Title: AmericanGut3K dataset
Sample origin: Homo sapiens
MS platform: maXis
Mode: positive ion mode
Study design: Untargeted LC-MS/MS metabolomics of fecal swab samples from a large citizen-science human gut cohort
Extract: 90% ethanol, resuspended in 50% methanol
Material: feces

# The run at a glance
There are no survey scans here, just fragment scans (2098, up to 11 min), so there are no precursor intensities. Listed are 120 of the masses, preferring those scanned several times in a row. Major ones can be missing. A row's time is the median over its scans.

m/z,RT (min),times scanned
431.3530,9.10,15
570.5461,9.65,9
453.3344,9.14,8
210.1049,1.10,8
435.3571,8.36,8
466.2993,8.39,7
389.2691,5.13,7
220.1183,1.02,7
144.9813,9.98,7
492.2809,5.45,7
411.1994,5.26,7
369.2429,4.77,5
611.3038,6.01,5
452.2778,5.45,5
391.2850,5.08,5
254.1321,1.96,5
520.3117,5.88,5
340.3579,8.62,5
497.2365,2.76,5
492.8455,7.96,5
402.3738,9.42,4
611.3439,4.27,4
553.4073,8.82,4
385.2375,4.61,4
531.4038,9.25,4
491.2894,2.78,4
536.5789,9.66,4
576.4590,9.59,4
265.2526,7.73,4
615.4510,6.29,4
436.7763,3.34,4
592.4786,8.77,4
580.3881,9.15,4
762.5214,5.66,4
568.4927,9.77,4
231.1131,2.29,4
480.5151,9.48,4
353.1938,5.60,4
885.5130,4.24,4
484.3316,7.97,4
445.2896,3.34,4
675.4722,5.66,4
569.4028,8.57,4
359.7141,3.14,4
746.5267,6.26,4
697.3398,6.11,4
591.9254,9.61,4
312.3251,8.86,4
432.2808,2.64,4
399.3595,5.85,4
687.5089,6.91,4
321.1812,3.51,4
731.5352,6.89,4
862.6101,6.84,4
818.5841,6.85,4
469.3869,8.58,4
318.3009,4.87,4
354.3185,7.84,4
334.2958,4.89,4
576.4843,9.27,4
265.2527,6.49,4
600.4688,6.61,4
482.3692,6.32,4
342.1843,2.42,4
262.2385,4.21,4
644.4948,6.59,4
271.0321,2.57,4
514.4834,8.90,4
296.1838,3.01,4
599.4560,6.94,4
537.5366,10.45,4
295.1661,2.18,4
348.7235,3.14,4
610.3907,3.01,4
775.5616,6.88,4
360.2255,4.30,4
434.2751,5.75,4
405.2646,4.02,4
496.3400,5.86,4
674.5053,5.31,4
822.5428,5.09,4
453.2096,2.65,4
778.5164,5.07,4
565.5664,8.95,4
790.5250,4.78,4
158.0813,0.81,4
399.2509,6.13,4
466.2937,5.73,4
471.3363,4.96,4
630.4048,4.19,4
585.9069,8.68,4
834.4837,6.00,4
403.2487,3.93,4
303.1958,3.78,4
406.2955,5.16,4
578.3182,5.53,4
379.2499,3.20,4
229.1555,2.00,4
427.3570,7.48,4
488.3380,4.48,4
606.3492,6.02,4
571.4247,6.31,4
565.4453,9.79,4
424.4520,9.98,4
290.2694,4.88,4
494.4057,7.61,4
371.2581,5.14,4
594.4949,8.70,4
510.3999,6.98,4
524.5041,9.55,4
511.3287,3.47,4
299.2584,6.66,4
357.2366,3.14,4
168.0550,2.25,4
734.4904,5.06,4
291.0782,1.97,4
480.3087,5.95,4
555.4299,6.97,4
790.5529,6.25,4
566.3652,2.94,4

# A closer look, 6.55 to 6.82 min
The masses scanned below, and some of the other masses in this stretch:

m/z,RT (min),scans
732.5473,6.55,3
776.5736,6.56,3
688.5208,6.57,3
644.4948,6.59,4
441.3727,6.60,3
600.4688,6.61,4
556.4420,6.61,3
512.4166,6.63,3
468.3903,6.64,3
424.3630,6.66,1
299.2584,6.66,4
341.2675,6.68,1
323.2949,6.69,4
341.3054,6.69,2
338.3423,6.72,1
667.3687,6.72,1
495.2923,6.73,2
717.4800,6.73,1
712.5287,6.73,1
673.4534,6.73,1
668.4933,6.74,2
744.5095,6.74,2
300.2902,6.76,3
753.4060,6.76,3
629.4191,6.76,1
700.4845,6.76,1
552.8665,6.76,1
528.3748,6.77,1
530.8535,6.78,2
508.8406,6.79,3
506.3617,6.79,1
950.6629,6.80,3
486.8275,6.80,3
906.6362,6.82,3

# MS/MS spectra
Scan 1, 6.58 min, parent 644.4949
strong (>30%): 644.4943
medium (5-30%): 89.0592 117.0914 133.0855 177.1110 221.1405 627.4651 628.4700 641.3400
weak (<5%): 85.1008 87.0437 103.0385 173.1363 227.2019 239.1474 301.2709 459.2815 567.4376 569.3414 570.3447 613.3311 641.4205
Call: Ion formula C32H70NO11+; adduct and structure open. (p = 0.98).
Fragment ions:
85.1008 = C6H13+
87.0437 = C4H7O2+
89.0592 = C4H9O2+
103.0385 = C4H7O3+
117.0914 = C6H13O2+
133.0855 = C6H13O3+
177.1110 = C8H17O4+
221.1405 = C13H19NO2+•
239.1474 = C10H23O6+
459.2815 = C20H43O11+ loss of C12H27N
627.4651 = C32H67O11+ loss of NH3
644.4943 = precursor

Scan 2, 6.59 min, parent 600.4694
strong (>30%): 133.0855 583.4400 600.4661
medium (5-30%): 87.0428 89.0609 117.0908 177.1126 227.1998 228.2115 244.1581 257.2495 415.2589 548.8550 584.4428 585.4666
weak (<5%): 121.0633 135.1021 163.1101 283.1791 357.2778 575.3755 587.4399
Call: Tentatively Polidocanol, CCCCCCCCCCCCOCCOCCOCCOCCOCCOCCOCCOCCOCCO or a related isomer (C30H62O10, [M+NH4]+). This scan alone may not settle the call. (p = 0.59).
Fragment ions:
117.0908 = C6H13O2+
133.0855 = C6H13O3+
135.1021 = C6H15O3+
177.1126 = C8H17O4+
227.1998 = C14H27O2+
583.4400 = C30H63O10+ loss of NH3
600.4661 = precursor

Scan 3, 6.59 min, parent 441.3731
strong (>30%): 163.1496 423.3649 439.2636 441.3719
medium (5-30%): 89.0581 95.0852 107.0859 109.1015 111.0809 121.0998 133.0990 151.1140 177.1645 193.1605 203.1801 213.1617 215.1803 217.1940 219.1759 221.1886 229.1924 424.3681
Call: Ion formula C30H49O2+; adduct and structure open. This scan alone may not settle the call.

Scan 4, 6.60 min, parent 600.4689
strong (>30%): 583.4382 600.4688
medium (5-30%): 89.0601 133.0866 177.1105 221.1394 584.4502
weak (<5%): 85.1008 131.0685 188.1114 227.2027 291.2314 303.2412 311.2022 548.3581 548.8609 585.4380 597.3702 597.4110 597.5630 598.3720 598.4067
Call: Ion formula C30H66NO10+; adduct and structure open. This scan alone may not settle the call. (p = 0.98).
Fragment ions:
85.1008 = C6H13+
89.0601 = C4H9O2+
133.0866 = C6H13O3+
221.1394 = C13H19NO2+•
291.2314 = C19H31O2+
583.4382 = C30H63O10+ loss of NH3
600.4688 = precursor

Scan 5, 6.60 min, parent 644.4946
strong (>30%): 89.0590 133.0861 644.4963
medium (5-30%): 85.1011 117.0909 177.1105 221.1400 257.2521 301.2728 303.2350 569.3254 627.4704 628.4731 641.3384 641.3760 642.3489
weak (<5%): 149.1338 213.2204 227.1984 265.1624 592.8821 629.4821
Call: Tentative composition C32H70NO11+. This scan alone may not settle the call. (p = 0.74).
Fragment ions:
85.1011 = C6H13+
89.0590 = C4H9O2+
117.0909 = C6H13O2+
133.0861 = C6H13O3+
213.2204 = C14H29O+
221.1400 = C13H19NO2+•
265.1624 = C12H25O6+
301.2728 = C18H37O3+
627.4704 = C32H67O11+ loss of NH3
644.4963 = precursor

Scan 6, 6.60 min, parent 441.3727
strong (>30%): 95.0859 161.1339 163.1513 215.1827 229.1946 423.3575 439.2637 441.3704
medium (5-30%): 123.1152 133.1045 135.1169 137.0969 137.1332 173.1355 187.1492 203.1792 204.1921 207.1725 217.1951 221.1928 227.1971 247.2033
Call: Ion formula C30H49O2+; adduct and structure open. This scan alone may not settle the call.

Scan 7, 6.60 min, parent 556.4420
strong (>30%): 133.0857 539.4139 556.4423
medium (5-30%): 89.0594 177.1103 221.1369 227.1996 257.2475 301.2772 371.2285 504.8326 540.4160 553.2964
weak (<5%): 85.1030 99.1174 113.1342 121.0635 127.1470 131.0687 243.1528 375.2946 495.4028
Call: Tentatively Octaethylene glycol monododecyl ether, CCCCCCCCCCCCOCCOCCOCCOCCOCCOCCOCCOCCO or a related isomer (C28H58O9, [M+NH4]+). (p = 0.59).
Fragment ions:
89.0594 = C4H9O2+
99.1174 = C7H15+
121.0635 = C8H9O+
127.1470 = C9H19+
133.0857 = C6H13O3+
221.1369 = C10H21O5+
227.1996 = C14H27O2+
257.2475 = C16H33O2+
301.2772 = C21H35N+•
371.2285 = C16H35O9+ loss of C12H27N
539.4139 = C28H59O9+ loss of NH3
556.4423 = precursor

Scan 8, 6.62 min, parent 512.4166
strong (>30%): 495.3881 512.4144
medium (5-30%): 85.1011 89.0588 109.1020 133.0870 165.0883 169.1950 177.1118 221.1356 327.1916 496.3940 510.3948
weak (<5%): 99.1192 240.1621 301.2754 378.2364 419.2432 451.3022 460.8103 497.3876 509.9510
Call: Tentative composition C26H58NO8+. This scan alone may not settle the call. (p = 0.73).
Fragment ions:
85.1011 = C6H13+
89.0588 = C4H9O2+
169.1950 = C12H25+
177.1118 = C8H17O4+
495.3881 = C26H55O8+ loss of NH3
512.4144 = precursor
Possible structures for C26H54O8 [M+NH4]+ (probability):
Dodecylheptaglycol, CCCCCCCCCCCCOCCOCCOCCOCCOCCOCCOCCO, p=0.24
none of these, p=0.76

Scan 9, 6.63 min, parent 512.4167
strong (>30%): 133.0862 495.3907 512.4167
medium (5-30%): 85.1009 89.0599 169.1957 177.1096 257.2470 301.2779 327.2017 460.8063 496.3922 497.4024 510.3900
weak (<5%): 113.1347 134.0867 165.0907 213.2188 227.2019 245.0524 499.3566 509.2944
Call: Tentatively Dodecylheptaglycol, CCCCCCCCCCCCOCCOCCOCCOCCOCCOCCOCCO or a related isomer (C26H54O8, [M+NH4]+). (p = 0.68). Class: Organooxygen compounds.
Fragment ions:
85.1009 = C6H13+
89.0599 = C4H9O2+
133.0862 = C6H13O3+
169.1957 = C12H25+
257.2470 = C16H33O2+
327.2017 = C14H31O8+ loss of C12H27N
495.3907 = C26H55O8+ loss of NH3
512.4167 = precursor

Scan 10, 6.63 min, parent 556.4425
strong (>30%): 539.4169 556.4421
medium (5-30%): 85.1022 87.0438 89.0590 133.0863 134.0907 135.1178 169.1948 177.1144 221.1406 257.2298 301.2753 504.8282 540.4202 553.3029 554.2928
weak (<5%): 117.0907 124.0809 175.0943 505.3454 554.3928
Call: Ion formula C28H62NO9+; adduct and structure open. (p = 1.00).
Fragment ions:
87.0438 = C4H7O2+
89.0590 = C4H9O2+
117.0907 = C6H13O2+
133.0863 = C6H13O3+
169.1948 = C12H25+
177.1144 = C11H15NO+•
221.1406 = C13H19NO2+•
301.2753 = C21H35N+•
539.4169 = C28H59O9+ loss of NH3
556.4421 = precursor

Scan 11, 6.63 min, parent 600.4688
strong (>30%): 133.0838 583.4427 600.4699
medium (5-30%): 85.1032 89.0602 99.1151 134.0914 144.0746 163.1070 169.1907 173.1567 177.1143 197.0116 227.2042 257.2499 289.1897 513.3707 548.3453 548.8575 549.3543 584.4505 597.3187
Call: Ion formula C30H66NO10+; adduct and structure open.

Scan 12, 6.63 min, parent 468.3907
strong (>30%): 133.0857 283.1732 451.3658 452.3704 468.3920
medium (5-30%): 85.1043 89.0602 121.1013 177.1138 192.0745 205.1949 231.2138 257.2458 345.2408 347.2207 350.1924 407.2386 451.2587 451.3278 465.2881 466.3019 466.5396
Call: Tentative composition C24H54NO7+.

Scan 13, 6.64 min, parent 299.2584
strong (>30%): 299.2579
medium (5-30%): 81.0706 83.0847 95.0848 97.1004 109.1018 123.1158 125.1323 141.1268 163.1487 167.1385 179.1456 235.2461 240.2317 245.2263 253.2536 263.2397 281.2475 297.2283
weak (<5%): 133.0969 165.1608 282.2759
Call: C18H35O3+; most likely C18H34O3 as [M+H]+. No structure assigned. (p = 0.86).
Fragment ions:
81.0706 = C6H9+
83.0847 = C6H11+
95.0848 = C7H11+
97.1004 = C7H13+
109.1018 = C8H13+ loss of C10H22O3
123.1158 = C9H15+ loss of C9H20O3
125.1323 = C9H17+ loss of C9H18O3
141.1268 = C9H17O+ loss of C9H18O2
163.1487 = C12H19+
245.2263 = C18H29+ loss of 3 H2O
253.2536 = C17H33O+ loss of CH2O2
281.2475 = C18H33O2+ loss of H2O
299.2579 = precursor
Possible structures for C18H34O3 [M+H]+ (probability):
10-Oxooctadecanoic acid, CCCCCCCCC(=O)CCCCCCCCC(=O)O, p=0.26
FA 18:1+1O, CCCCCCCCC1OC1CCCCCCCC(=O)O, p=0.05
none of these, p=0.69

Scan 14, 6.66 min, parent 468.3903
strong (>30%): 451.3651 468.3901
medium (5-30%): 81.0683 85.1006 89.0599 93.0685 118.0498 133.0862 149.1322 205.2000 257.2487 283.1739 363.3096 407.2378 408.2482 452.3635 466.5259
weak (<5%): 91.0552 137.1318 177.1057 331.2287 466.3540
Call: Tentative composition C24H54NO7+. This scan alone may not settle the call.

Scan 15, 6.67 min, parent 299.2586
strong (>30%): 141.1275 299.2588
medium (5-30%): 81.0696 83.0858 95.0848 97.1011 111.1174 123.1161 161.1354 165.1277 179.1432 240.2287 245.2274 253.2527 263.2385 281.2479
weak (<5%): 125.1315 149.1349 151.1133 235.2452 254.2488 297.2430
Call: C18H35O3+; most likely C18H34O3 as [M+H]+. No structure assigned. (p = 0.87).
Fragment ions:
81.0696 = C6H9+
83.0858 = C6H11+
95.0848 = C7H11+
97.1011 = C7H13+
111.1174 = C8H15+ loss of C10H20O3
123.1161 = C9H15+ loss of C9H20O3
125.1315 = C9H17+ loss of C9H18O3
141.1275 = C9H17O+ loss of C9H18O2
245.2274 = C18H29+ loss of 3 H2O
253.2527 = C17H33O+ loss of CH2O2
281.2479 = C18H33O2+ loss of H2O
299.2588 = precursor
Possible structures for C18H34O3 [M+H]+ (probability):
10-Oxooctadecanoic acid, CCCCCCCCC(=O)CCCCCCCCC(=O)O, p=0.26
FA 18:1+1O, CCCCCCCCC1OC1CCCCCCCC(=O)O, p=0.05
none of these, p=0.69

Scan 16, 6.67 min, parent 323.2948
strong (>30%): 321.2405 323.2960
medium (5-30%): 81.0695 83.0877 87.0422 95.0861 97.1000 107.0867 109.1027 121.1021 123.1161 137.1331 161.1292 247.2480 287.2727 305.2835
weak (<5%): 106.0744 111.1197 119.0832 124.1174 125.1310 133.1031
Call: Ion formula C21H39O2+; adduct and structure open. This scan alone may not settle the call.

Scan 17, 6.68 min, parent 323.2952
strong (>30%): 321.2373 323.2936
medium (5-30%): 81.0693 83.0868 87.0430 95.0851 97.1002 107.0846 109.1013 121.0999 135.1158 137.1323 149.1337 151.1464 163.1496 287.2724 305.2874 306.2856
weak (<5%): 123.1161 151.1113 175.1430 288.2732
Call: Ion formula C21H39O2+; adduct and structure open. This scan alone may not settle the call.

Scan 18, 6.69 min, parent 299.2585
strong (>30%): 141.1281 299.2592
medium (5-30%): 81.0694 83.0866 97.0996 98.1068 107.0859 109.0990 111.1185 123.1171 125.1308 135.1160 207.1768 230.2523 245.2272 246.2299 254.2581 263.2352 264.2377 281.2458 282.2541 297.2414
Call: C18H35O3+; most likely C18H34O3 as [M+H]+. No structure assigned.

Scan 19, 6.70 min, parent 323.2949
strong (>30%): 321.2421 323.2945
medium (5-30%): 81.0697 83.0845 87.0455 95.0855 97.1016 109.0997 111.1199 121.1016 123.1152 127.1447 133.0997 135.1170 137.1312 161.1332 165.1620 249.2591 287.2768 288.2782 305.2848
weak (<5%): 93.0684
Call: Ion formula C21H39O2+; adduct and structure open. This scan alone may not settle the call.

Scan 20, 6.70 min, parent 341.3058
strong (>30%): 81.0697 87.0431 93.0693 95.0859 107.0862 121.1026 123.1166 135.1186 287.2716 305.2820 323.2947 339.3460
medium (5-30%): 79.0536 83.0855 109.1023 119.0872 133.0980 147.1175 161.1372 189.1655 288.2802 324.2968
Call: Ion formula C21H41O3+; adduct and structure open. (p = 0.90).
Fragment ions:
79.0536 = C6H7+
81.0697 = C6H9+
83.0855 = C6H11+
87.0431 = C4H7O2+
93.0693 = C7H9+
95.0859 = C7H11+
107.0862 = C8H11+
123.1166 = C9H15+
147.1175 = C11H15+
287.2716 = C21H35+ loss of 3 H2O
288.2802 = C21H36+•
305.2820 = C21H37O+ loss of 2 H2O
323.2947 = C21H39O2+ loss of H2O

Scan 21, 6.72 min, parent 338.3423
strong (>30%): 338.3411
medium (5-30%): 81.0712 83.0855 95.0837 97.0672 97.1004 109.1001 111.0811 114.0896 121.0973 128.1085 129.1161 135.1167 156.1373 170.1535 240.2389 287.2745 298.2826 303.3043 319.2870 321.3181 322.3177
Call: Probably FA 22:1 amide, C22H43NO, as [M+H]+.

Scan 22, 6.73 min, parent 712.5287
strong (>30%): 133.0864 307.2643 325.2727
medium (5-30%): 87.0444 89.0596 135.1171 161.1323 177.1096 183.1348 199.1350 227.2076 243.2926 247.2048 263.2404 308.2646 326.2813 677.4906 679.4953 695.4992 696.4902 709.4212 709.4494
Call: Mass differences fit NH3 to 695.4992, H2O + NH3 to 677.4906. Small ions: 161.1323 C12H17+, 135.1171 C10H15+, 133.0864 C6H13O3+, 89.0596 C4H9O2+, 87.0444 C4H7O2+. Possible markers: 133.0864 (polyethylene glycol unit), 89.0596 (polyethylene glycol unit). Formula: undetermined. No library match.

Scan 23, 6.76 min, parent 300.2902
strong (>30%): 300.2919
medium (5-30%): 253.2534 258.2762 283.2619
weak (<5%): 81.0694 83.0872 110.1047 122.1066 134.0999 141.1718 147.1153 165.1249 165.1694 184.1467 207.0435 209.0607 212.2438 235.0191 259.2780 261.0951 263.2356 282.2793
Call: Mass differences fit NH3 to 283.2619, H2O to 282.2793. Small ions: 81.0694 C6H9+. Formula: undetermined. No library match.

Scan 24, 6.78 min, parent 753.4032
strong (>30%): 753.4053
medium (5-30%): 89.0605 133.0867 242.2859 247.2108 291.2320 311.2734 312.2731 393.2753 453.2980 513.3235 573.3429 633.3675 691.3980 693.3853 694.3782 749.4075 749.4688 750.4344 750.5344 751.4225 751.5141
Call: Small ions: 133.0867 C6H13O3+, 89.0605 C4H9O2+. Possible markers: 133.0867 (polyethylene glycol unit), 89.0605 (polyethylene glycol unit). Formula: undetermined. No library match.

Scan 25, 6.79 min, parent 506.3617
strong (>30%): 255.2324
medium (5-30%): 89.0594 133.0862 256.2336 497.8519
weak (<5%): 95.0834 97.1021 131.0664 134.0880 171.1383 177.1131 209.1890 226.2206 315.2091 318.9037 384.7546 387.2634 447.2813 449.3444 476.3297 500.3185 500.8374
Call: Small ions: 133.0862 C6H13O3+, 89.0594 C4H9O2+. Formula candidates: C33H48NO3+ 0.20. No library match.

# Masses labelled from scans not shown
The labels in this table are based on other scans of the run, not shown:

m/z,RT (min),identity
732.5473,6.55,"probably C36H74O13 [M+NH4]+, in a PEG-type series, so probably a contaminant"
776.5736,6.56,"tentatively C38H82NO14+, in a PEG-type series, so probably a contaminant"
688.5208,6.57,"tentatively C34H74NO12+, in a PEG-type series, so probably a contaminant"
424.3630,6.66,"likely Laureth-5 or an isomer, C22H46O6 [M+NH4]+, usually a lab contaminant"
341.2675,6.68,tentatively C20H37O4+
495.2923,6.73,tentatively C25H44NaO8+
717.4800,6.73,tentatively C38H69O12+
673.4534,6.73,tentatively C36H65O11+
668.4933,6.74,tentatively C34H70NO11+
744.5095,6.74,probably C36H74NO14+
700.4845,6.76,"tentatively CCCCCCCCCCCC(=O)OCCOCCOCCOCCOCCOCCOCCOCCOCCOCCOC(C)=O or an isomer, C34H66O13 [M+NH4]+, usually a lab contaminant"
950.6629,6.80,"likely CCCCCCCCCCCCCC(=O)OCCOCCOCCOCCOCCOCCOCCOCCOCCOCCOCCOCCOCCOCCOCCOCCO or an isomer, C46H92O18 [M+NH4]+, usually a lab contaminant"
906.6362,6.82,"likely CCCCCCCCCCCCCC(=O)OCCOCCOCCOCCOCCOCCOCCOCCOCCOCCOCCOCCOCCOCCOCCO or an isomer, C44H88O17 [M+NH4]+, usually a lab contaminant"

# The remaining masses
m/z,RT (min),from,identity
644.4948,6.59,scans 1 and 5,"C32H70NO11+, in a PEG-type series, so probably a contaminant"
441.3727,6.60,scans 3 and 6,probably C30H49O2+
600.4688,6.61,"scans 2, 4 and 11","tentatively Polidocanol or an isomer, C30H62O10 [M+NH4]+, usually a lab contaminant"
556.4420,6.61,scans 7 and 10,"tentatively Octaethylene glycol monododecyl ether or an isomer, C28H58O9 [M+NH4]+, usually a lab contaminant"
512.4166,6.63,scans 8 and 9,"tentatively Dodecylheptaglycol or an isomer, C26H54O8 [M+NH4]+, usually a lab contaminant"
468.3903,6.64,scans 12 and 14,"tentatively C24H54NO7+, in a PEG-type series, so probably a contaminant"
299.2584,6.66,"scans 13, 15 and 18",probably C18H34O3 [M+H]+
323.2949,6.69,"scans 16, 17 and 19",probably C21H39O2+
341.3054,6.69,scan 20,C21H41O3+
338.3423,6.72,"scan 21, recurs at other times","likely FA 22:1 amide, C22H43NO [M+H]+, usually a lab contaminant (perhaps background, or a peak's tail)"
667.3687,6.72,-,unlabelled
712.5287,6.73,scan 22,unlabelled
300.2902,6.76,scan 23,unlabelled
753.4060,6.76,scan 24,unlabelled
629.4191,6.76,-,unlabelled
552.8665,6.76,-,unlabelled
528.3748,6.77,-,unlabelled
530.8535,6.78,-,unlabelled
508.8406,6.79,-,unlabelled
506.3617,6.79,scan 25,unlabelled
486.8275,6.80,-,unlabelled